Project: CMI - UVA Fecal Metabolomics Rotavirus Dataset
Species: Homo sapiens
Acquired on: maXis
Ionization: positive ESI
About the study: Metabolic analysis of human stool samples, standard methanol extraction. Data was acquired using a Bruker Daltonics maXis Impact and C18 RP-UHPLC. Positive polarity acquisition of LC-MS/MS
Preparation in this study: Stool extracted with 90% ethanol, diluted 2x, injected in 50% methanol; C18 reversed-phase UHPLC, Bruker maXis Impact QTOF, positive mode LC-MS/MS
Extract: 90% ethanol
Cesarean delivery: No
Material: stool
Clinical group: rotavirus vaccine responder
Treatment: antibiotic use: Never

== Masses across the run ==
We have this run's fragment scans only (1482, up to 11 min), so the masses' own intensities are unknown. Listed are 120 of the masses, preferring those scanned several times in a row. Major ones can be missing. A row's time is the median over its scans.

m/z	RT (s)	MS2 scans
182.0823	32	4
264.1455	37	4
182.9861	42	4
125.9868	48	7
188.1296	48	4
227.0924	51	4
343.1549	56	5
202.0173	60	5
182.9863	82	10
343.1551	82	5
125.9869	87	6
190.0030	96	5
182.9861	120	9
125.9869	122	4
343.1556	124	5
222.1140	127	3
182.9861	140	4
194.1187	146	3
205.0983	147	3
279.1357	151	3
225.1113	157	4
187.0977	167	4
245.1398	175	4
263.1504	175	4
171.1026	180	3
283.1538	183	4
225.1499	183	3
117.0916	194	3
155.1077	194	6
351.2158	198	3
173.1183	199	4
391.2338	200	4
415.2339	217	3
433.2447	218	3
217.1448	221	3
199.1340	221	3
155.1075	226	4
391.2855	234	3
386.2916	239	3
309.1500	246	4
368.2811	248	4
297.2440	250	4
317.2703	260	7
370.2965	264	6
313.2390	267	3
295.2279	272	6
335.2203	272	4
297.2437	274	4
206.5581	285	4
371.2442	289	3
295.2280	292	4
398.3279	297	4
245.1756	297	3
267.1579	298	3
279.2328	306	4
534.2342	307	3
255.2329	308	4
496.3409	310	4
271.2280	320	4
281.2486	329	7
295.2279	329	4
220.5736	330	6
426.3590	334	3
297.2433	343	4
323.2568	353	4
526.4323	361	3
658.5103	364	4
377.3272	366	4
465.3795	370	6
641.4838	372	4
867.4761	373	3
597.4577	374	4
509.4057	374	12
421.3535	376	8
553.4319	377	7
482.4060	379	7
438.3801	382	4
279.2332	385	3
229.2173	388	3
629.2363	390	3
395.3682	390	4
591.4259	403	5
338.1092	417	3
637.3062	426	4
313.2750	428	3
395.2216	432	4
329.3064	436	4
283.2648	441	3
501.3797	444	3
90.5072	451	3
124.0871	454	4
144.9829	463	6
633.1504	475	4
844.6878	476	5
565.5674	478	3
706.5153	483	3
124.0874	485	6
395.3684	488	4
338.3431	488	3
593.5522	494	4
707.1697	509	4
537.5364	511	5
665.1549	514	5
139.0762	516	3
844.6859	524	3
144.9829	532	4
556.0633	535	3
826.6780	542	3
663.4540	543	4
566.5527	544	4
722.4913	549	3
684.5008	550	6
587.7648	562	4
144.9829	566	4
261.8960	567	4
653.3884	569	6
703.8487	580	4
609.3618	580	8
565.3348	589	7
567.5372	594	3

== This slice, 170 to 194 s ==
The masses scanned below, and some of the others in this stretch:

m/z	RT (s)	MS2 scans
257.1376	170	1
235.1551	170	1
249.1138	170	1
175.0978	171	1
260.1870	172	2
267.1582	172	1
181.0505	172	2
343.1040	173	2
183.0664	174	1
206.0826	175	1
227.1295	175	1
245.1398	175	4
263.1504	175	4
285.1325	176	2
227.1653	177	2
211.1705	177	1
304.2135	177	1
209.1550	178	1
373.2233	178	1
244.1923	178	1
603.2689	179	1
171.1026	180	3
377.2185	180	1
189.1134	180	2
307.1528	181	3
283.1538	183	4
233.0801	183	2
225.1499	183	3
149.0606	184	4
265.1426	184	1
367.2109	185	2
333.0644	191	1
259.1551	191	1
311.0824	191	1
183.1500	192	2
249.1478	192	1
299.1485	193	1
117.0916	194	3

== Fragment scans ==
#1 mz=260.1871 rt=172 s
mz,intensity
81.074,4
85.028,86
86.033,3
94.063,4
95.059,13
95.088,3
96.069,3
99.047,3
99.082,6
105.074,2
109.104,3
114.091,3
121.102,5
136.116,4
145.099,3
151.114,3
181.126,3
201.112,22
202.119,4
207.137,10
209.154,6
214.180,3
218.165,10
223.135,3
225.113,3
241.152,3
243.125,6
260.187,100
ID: The ion is C13H26NO4+. (p = 0.99).
Peak formulas, by exact mass: 85.028: C4H5O2+ (C9H21NO2 lost); 99.082: C6H11O+ (C7H15NO3 lost); 121.102: C9H13+; 201.112: C10H17O4+ (C3H9N lost); 260.187: C13H26NO4+ (precursor)

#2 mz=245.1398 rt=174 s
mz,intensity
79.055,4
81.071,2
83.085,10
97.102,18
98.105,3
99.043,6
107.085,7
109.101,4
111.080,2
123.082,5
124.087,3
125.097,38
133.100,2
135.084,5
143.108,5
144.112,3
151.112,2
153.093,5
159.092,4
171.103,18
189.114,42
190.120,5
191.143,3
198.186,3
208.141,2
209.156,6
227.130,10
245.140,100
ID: The ion is C12H21O5+. (p = 0.98).
Peak formulas, by exact mass: 79.055: C6H7+ (C6H14O5 lost); 81.071: C6H9+ (C6H12O5 lost); 83.085: C6H11+ (C6H10O5 lost); 97.102: C7H13+ (C5H8O5 lost); 99.043: C5H7O2+ (C7H14O3 lost); 107.085: C8H11+ (C4H10O5 lost); 109.101: C8H13+ (C4H8O5 lost); 111.080: C7H11O+ (C5H10O4 lost); 123.082: C8H11O+ (C4H10O4 lost); 125.097: C8H13O+ (C4H8O4 lost); 143.108: C8H15O2+ (C4H6O3 lost); 151.112: C10H15O+ (C2H6O4 lost); 171.103: C9H15O3+ (C3H6O2 lost); 189.114: C9H17O4+ (C3H4O lost); 227.130: C12H19O4+ (H2O lost); 245.140: C12H21O5+ (precursor)

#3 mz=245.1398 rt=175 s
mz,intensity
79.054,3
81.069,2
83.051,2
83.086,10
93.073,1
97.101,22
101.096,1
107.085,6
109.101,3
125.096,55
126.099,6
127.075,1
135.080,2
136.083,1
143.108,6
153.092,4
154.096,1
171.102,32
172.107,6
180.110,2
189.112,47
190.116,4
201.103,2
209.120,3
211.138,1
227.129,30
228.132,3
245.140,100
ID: The ion is C12H21O5+. (p = 0.99).
Peak formulas, by exact mass: 79.054: C6H7+ (C6H14O5 lost); 81.069: C6H9+ (C6H12O5 lost); 83.086: C6H11+ (C6H10O5 lost); 97.101: C7H13+ (C5H8O5 lost); 107.085: C8H11+ (C4H10O5 lost); 109.101: C8H13+ (C4H8O5 lost); 125.096: C8H13O+ (C4H8O4 lost); 135.080: C9H11O+; 143.108: C8H15O2+ (C4H6O3 lost); 153.092: C9H13O2+ (C3H8O3 lost); 171.102: C9H15O3+ (C3H6O2 lost); 189.112: C9H17O4+ (C3H4O lost); 209.120: C12H17O3+ (2 H2O lost); 227.129: C12H19O4+ (H2O lost); 245.140: C12H21O5+ (precursor)

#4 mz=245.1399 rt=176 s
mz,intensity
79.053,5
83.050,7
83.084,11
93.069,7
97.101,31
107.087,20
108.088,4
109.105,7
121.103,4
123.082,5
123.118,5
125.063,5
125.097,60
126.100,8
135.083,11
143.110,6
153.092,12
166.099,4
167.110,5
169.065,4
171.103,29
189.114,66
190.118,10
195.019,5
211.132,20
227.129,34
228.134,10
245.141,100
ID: The ion is C12H21O5+. (p = 0.99).
Peak formulas, by exact mass: 79.053: C6H7+ (C6H14O5 lost); 83.050: C5H7O+ (C7H14O4 lost); 93.069: C7H9+ (C5H12O5 lost); 97.101: C7H13+ (C5H8O5 lost); 107.087: C8H11+ (C4H10O5 lost); 121.103: C9H13+ (C3H8O5 lost); 123.082: C8H11O+ (C4H10O4 lost); 123.118: C9H15+ (C3H6O5 lost); 125.097: C8H13O+ (C4H8O4 lost); 153.092: C9H13O2+ (C3H8O3 lost); 171.103: C9H15O3+ (C3H6O2 lost); 189.114: C9H17O4+ (C3H4O lost); 227.129: C12H19O4+ (H2O lost); 245.141: C12H21O5+ (precursor)

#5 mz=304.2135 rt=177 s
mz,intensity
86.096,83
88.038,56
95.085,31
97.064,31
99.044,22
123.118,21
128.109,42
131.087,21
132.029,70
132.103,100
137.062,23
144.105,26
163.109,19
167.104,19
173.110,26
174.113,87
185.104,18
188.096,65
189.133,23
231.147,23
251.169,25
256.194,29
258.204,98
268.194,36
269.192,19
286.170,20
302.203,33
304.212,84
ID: Precursor loses 2 H2O to 268.194. Low-mass fragments fit 128.109 C7H14NO+, 123.118 C9H15+, 86.096 C5H12N+.

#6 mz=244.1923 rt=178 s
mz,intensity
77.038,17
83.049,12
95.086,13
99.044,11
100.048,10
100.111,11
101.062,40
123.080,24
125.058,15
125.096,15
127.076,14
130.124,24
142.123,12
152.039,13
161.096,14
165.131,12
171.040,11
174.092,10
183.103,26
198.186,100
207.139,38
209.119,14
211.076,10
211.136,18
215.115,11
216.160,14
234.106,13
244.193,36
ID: Ion formula probably C13H26NO3+. (p = 0.80).
Peak formulas, by exact mass: 77.038: C6H5+; 83.049: C5H7O+ (C8H19NO2 lost); 95.086: C7H11+ (C6H15NO3 lost); 99.044: C5H7O2+ (C8H19NO lost); 100.111: C6H14N+ (C7H12O3 lost); 123.080: C8H11O+; 125.096: C8H13O+ (C5H13NO2 lost); 127.076: C7H11O2+ (C6H15NO lost); 130.124: C7H16NO+ (C6H10O2 lost); 142.123: C8H16NO+ (C5H10O2 lost); 198.186: C12H24NO+ (CH2O2 lost); 216.160: C11H22NO3+ (C2H4 lost); 244.193: C13H26NO3+ (precursor)

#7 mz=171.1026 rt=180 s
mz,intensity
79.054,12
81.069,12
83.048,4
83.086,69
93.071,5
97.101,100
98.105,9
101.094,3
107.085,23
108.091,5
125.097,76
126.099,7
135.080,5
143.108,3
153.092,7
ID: The ion is C9H15O3+. (p = 1.00).
Peak formulas, by exact mass: 79.054: C6H7+ (C3H8O3 lost); 81.069: C6H9+ (C3H6O3 lost); 83.086: C6H11+ (C3H4O3 lost); 93.071: C7H9+ (C2H6O3 lost); 97.101: C7H13+ (C2H2O3 lost); 107.085: C8H11+ (CH2O2 + H2O lost); 125.097: C8H13O+ (CH2O2 lost); 135.080: C9H11O+ (2 H2O lost); 153.092: C9H13O2+ (H2O lost)

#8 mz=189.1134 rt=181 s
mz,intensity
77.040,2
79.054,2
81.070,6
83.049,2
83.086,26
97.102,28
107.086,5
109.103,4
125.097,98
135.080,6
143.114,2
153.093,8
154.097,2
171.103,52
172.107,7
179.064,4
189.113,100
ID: The ion is C9H17O4+. (p = 1.00).
Peak formulas, by exact mass: 81.070: C6H9+ (C3H8O4 lost); 83.086: C6H11+ (C3H6O4 lost); 97.102: C7H13+ (C2H4O4 lost); 107.086: C8H11+; 125.097: C8H13O+ (CH2O2 + H2O lost); 135.080: C9H11O+ (3 H2O lost); 153.093: C9H13O2+ (2 H2O lost); 171.103: C9H15O3+ (H2O lost); 189.113: C9H17O4+ (precursor)

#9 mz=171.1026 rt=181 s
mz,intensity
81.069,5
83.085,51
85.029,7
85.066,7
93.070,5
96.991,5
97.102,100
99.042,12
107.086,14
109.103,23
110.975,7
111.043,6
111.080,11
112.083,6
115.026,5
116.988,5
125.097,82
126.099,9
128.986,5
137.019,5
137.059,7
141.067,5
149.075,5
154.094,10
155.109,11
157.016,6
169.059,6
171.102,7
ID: The ion is C9H15O3+. (p = 1.00).
Candidates for C9H14O3 [M+H]+, with the chance of each: 3-butyl-3-methyloxolane-2,5-dione, CCCCC1(C)CC(=O)OC1=O 0.06; 4-butyloxane-2,6-dione, CCCCC1CC(=O)OC(=O)C1 0.04; other 0.90
Peak formulas, by exact mass: 81.069: C6H9+ (C3H6O3 lost); 83.085: C6H11+ (C3H4O3 lost); 85.029: C4H5O2+ (C5H10O lost); 93.070: C7H9+ (C2H6O3 lost); 97.102: C7H13+ (C2H2O3 lost); 107.086: C8H11+ (CH2O2 + H2O lost); 109.103: C8H13+ (CH2O3 lost); 111.080: C7H11O+ (C2H4O2 lost); 125.097: C8H13O+ (CH2O2 lost); 171.102: C9H15O3+ (precursor)

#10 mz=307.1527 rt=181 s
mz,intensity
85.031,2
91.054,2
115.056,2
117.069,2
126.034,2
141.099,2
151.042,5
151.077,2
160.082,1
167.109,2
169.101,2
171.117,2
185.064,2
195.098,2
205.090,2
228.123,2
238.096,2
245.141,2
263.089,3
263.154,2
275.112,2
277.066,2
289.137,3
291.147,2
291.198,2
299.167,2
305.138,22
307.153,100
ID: Ion formula probably C15H24NaO5+.

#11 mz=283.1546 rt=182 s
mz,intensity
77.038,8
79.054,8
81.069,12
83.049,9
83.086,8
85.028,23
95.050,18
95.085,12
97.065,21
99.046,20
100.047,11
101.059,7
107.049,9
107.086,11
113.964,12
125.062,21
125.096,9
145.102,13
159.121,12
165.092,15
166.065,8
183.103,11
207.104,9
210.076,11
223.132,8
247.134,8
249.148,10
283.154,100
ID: The ion is C15H23O5+. (p = 1.00).
Candidates for C15H22O5 [M+H]+, with the chance of each: artemisinin, CC1CCC2C(C)C(=O)OC3OC4(C)CCC1C32OO4 0.48; other 0.52
Peak formulas, by exact mass: 77.038: C6H5+; 79.054: C6H7+; 81.069: C6H9+; 83.049: C5H7O+; 83.086: C6H11+; 85.028: C4H5O2+ (C11H18O3 lost); 95.050: C6H7O+ (C9H16O4 lost); 95.085: C7H11+ (C8H12O5 lost); 97.065: C6H9O+ (C9H14O4 lost); 101.059: C5H9O2+ (C10H14O3 lost); 107.049: C7H7O+ (C8H16O4 lost); 107.086: C8H11+ (C7H12O5 lost); 125.096: C8H13O+ (C7H10O4 lost); 145.102: C11H13+ (C4H10O5 lost); 165.092: C10H13O2+ (C5H10O3 lost); 183.103: C10H15O3+ (C5H8O2 lost); 223.132: C13H19O3+ (C2H4O2 lost); 247.134: C15H19O3+ (2 H2O lost); 283.154: C15H23O5+ (precursor)

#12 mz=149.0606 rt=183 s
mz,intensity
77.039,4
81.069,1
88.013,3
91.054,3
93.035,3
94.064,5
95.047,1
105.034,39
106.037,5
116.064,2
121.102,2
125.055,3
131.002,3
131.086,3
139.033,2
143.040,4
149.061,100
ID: C9H9O2+; most likely C9H8O2 as [M+H]+. No structure assigned. (p = 0.94).
Peak formulas, by exact mass: 77.039: C6H5+ (C3H4O2 lost); 91.054: C7H7+ (C2H2O2 lost); 105.034: C7H5O+ (C2H4O lost); 149.061: C9H9O2+ (precursor)

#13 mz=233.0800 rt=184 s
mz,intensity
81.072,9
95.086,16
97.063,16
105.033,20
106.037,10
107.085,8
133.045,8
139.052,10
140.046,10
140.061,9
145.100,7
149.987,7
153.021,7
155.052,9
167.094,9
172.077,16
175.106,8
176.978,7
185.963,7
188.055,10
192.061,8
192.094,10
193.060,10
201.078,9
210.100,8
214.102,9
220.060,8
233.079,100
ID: Ion formula probably C11H14NaO4+. This scan alone may not settle the call.

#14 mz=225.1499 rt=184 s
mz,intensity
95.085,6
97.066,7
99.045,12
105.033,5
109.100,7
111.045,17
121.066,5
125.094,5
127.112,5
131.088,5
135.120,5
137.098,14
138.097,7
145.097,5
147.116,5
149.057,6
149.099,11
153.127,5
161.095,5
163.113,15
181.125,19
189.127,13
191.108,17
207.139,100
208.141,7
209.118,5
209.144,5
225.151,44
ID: The ion is C13H21O3+. (p = 0.96).
Peak formulas, by exact mass: 95.085: C7H11+ (C6H10O3 lost); 97.066: C6H9O+ (C7H12O2 lost); 99.045: C5H7O2+ (C8H14O lost); 105.033: C7H5O+; 111.045: C6H7O2+ (C7H14O lost); 121.066: C8H9O+ (C5H12O2 lost); 127.112: C8H15O+ (C5H6O2 lost); 137.098: C9H13O+ (C4H8O2 lost); 163.113: C11H15O+ (C2H6O2 lost); 189.127: C13H17O+ (2 H2O lost); 191.108: C12H15O2+; 207.139: C13H19O2+ (H2O lost); 209.118: C12H17O3+ (CH4 lost); 225.151: C13H21O3+ (precursor)

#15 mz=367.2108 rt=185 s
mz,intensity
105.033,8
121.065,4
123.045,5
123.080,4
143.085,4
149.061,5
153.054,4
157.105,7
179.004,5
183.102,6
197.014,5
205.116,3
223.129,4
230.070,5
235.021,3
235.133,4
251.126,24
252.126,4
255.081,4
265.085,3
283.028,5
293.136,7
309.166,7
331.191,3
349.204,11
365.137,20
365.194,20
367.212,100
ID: Ion formula probably C18H32NaO6+. This scan alone may not settle the call.

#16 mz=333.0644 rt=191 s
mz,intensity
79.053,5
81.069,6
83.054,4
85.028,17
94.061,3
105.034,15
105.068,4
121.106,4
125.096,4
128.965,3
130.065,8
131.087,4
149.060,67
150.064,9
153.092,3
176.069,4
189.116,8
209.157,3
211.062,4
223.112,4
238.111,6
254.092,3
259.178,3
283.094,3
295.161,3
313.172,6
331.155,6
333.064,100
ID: [M+Na]+ of C12H14N4O4S; best candidate, uncertain: Sulfadimethoxine, COc1cc(NS(=O)(=O)c2ccc(N)cc2)nc(OC)n1. (p = 0.56). Likely class: Benzene and substituted derivatives. This ion alone may not settle the call.
Peak formulas, by exact mass: 85.028: C4H5O2+; 105.034: C7H5O+; 125.096: C8H13O+; 128.965: C4HO3S+; 130.065: C9H8N+; 131.087: C10H11+; 149.060: C9H9O2+ (C3H5N4NaO2S lost); 153.092: C9H13O2+ (C3HN4NaO2S lost); 254.092: C12H13N3NaO2+ (HNO2S lost); 333.064: C12H14N4NaO4S+ (precursor)

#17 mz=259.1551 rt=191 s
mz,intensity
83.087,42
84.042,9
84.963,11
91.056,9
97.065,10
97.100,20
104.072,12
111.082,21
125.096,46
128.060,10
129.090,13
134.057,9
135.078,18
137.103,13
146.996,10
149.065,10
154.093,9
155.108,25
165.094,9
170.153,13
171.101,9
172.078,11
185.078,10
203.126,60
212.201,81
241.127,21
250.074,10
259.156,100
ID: Ion formula probably C13H23O5+. This scan alone may not settle the call.

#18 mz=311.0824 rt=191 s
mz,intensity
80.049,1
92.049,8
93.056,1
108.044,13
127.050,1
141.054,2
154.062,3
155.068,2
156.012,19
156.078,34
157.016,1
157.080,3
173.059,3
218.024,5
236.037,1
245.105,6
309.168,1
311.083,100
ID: Comes out with scan 16, and together they fit one molecule, C12H14N4O4S, as [M+Na]+ there and [M+H]+ here. Likely Sulfadimethoxine, COc1cc(NS(=O)(=O)c2ccc(N)cc2)nc(OC)n1 (C12H14N4O4S, [M+H]+). (p = 0.79). Likely class: Benzene and substituted derivatives.
Candidates for C12H14N4O4S [M+H]+, with the chance of each: Sulfadimethoxine, COc1cc(NS(=O)(=O)c2ccc(N)cc2)nc(OC)n1 0.79; sulphamoprine, COc1cc(OC)nc(NS(=O)(=O)c2ccc(N)cc2)n1 0.09; Sulfadoxine, COc1ncnc(NS(=O)(=O)c2ccc(N)cc2)c1OC 0.05; other 0.07
Peak formulas, by exact mass: 92.049: C6H6N+ from *c1ccc(N)cc1; 108.044: C6H6NO+; 154.062: C6H8N3O2+ from *Nc1cc(OC)nc(OC)n1; 156.012: C6H6NO2S+ from *S(=O)(=O)c1ccc(N)cc1; 156.078: C6H10N3O2+ from *Nc1cc(OC)nc(OC)n1; 218.024: C6H8N3O4S+ from *S(=O)(=O)Nc1cc(OC)nc(OC)n1; 245.105: C12H13N4O2+ (H2O2S lost); 311.083: C12H15N4O4S+ (precursor)

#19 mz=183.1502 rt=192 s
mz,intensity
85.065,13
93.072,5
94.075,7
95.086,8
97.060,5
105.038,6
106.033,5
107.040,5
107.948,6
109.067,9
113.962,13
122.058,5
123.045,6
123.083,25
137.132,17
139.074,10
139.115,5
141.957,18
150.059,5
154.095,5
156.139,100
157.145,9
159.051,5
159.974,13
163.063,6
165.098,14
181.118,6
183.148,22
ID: C10H19N2O+; most likely C10H18N2O as [M+H]+. No structure assigned. This scan alone may not settle the call. (p = 0.89).
Peak formulas, by exact mass: 85.065: C5H9O+ (C5H10N2 lost); 95.086: C7H11+ (C3H8N2O lost); 156.139: C9H18NO+ (HCN lost); 183.148: C10H19N2O+ (precursor)

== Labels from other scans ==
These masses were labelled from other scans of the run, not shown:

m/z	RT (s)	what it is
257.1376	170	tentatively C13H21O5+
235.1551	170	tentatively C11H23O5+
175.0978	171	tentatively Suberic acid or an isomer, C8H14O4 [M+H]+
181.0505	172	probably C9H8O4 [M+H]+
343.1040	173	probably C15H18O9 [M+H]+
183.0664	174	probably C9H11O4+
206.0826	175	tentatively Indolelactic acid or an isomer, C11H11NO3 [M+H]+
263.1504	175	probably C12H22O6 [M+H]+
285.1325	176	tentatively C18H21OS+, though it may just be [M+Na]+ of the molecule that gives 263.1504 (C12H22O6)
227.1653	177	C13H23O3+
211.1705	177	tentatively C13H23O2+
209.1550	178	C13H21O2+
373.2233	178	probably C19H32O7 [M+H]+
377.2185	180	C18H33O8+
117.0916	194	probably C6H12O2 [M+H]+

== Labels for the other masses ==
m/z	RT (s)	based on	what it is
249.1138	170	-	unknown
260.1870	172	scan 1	C13H26NO4+
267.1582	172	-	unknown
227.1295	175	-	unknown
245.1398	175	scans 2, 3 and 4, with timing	probably [M+H-H2O]+ of the molecule that gives 263.1504 (C12H22O6)
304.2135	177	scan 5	unknown
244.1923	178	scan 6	tentatively C13H26NO3+
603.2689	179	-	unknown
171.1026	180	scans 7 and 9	C9H15O3+
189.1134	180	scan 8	C9H17O4+
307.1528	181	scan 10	tentatively C15H24NaO5+
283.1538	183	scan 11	C15H23O5+
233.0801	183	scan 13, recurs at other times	tentatively C11H14NaO4+ (perhaps background, or a peak's tail)
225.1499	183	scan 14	C13H21O3+
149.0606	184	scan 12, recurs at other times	probably C9H8O2 [M+H]+ (perhaps background, or a peak's tail)
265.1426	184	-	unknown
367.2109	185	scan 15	tentatively C18H32NaO6+
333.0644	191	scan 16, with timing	probably [M+Na]+ of the molecule that gives 311.0824 (likely Sulfadimethoxine), often an added standard
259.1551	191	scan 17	tentatively C13H23O5+
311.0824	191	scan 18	likely Sulfadimethoxine, C12H14N4O4S [M+H]+, often an added standard
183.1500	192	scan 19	probably C10H18N2O [M+H]+
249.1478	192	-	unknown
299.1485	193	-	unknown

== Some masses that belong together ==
- At 175 s, 2 masses probably come from one molecule, C12H22O6: 263.1504 [M+H]+ and 245.1398 [M+H-H2O]+.
- At 191 s, 2 masses probably come from one molecule, likely Sulfadimethoxine (C12H14N4O4S), often an added standard: 311.0824 [M+H]+ and 333.0644 [M+Na]+.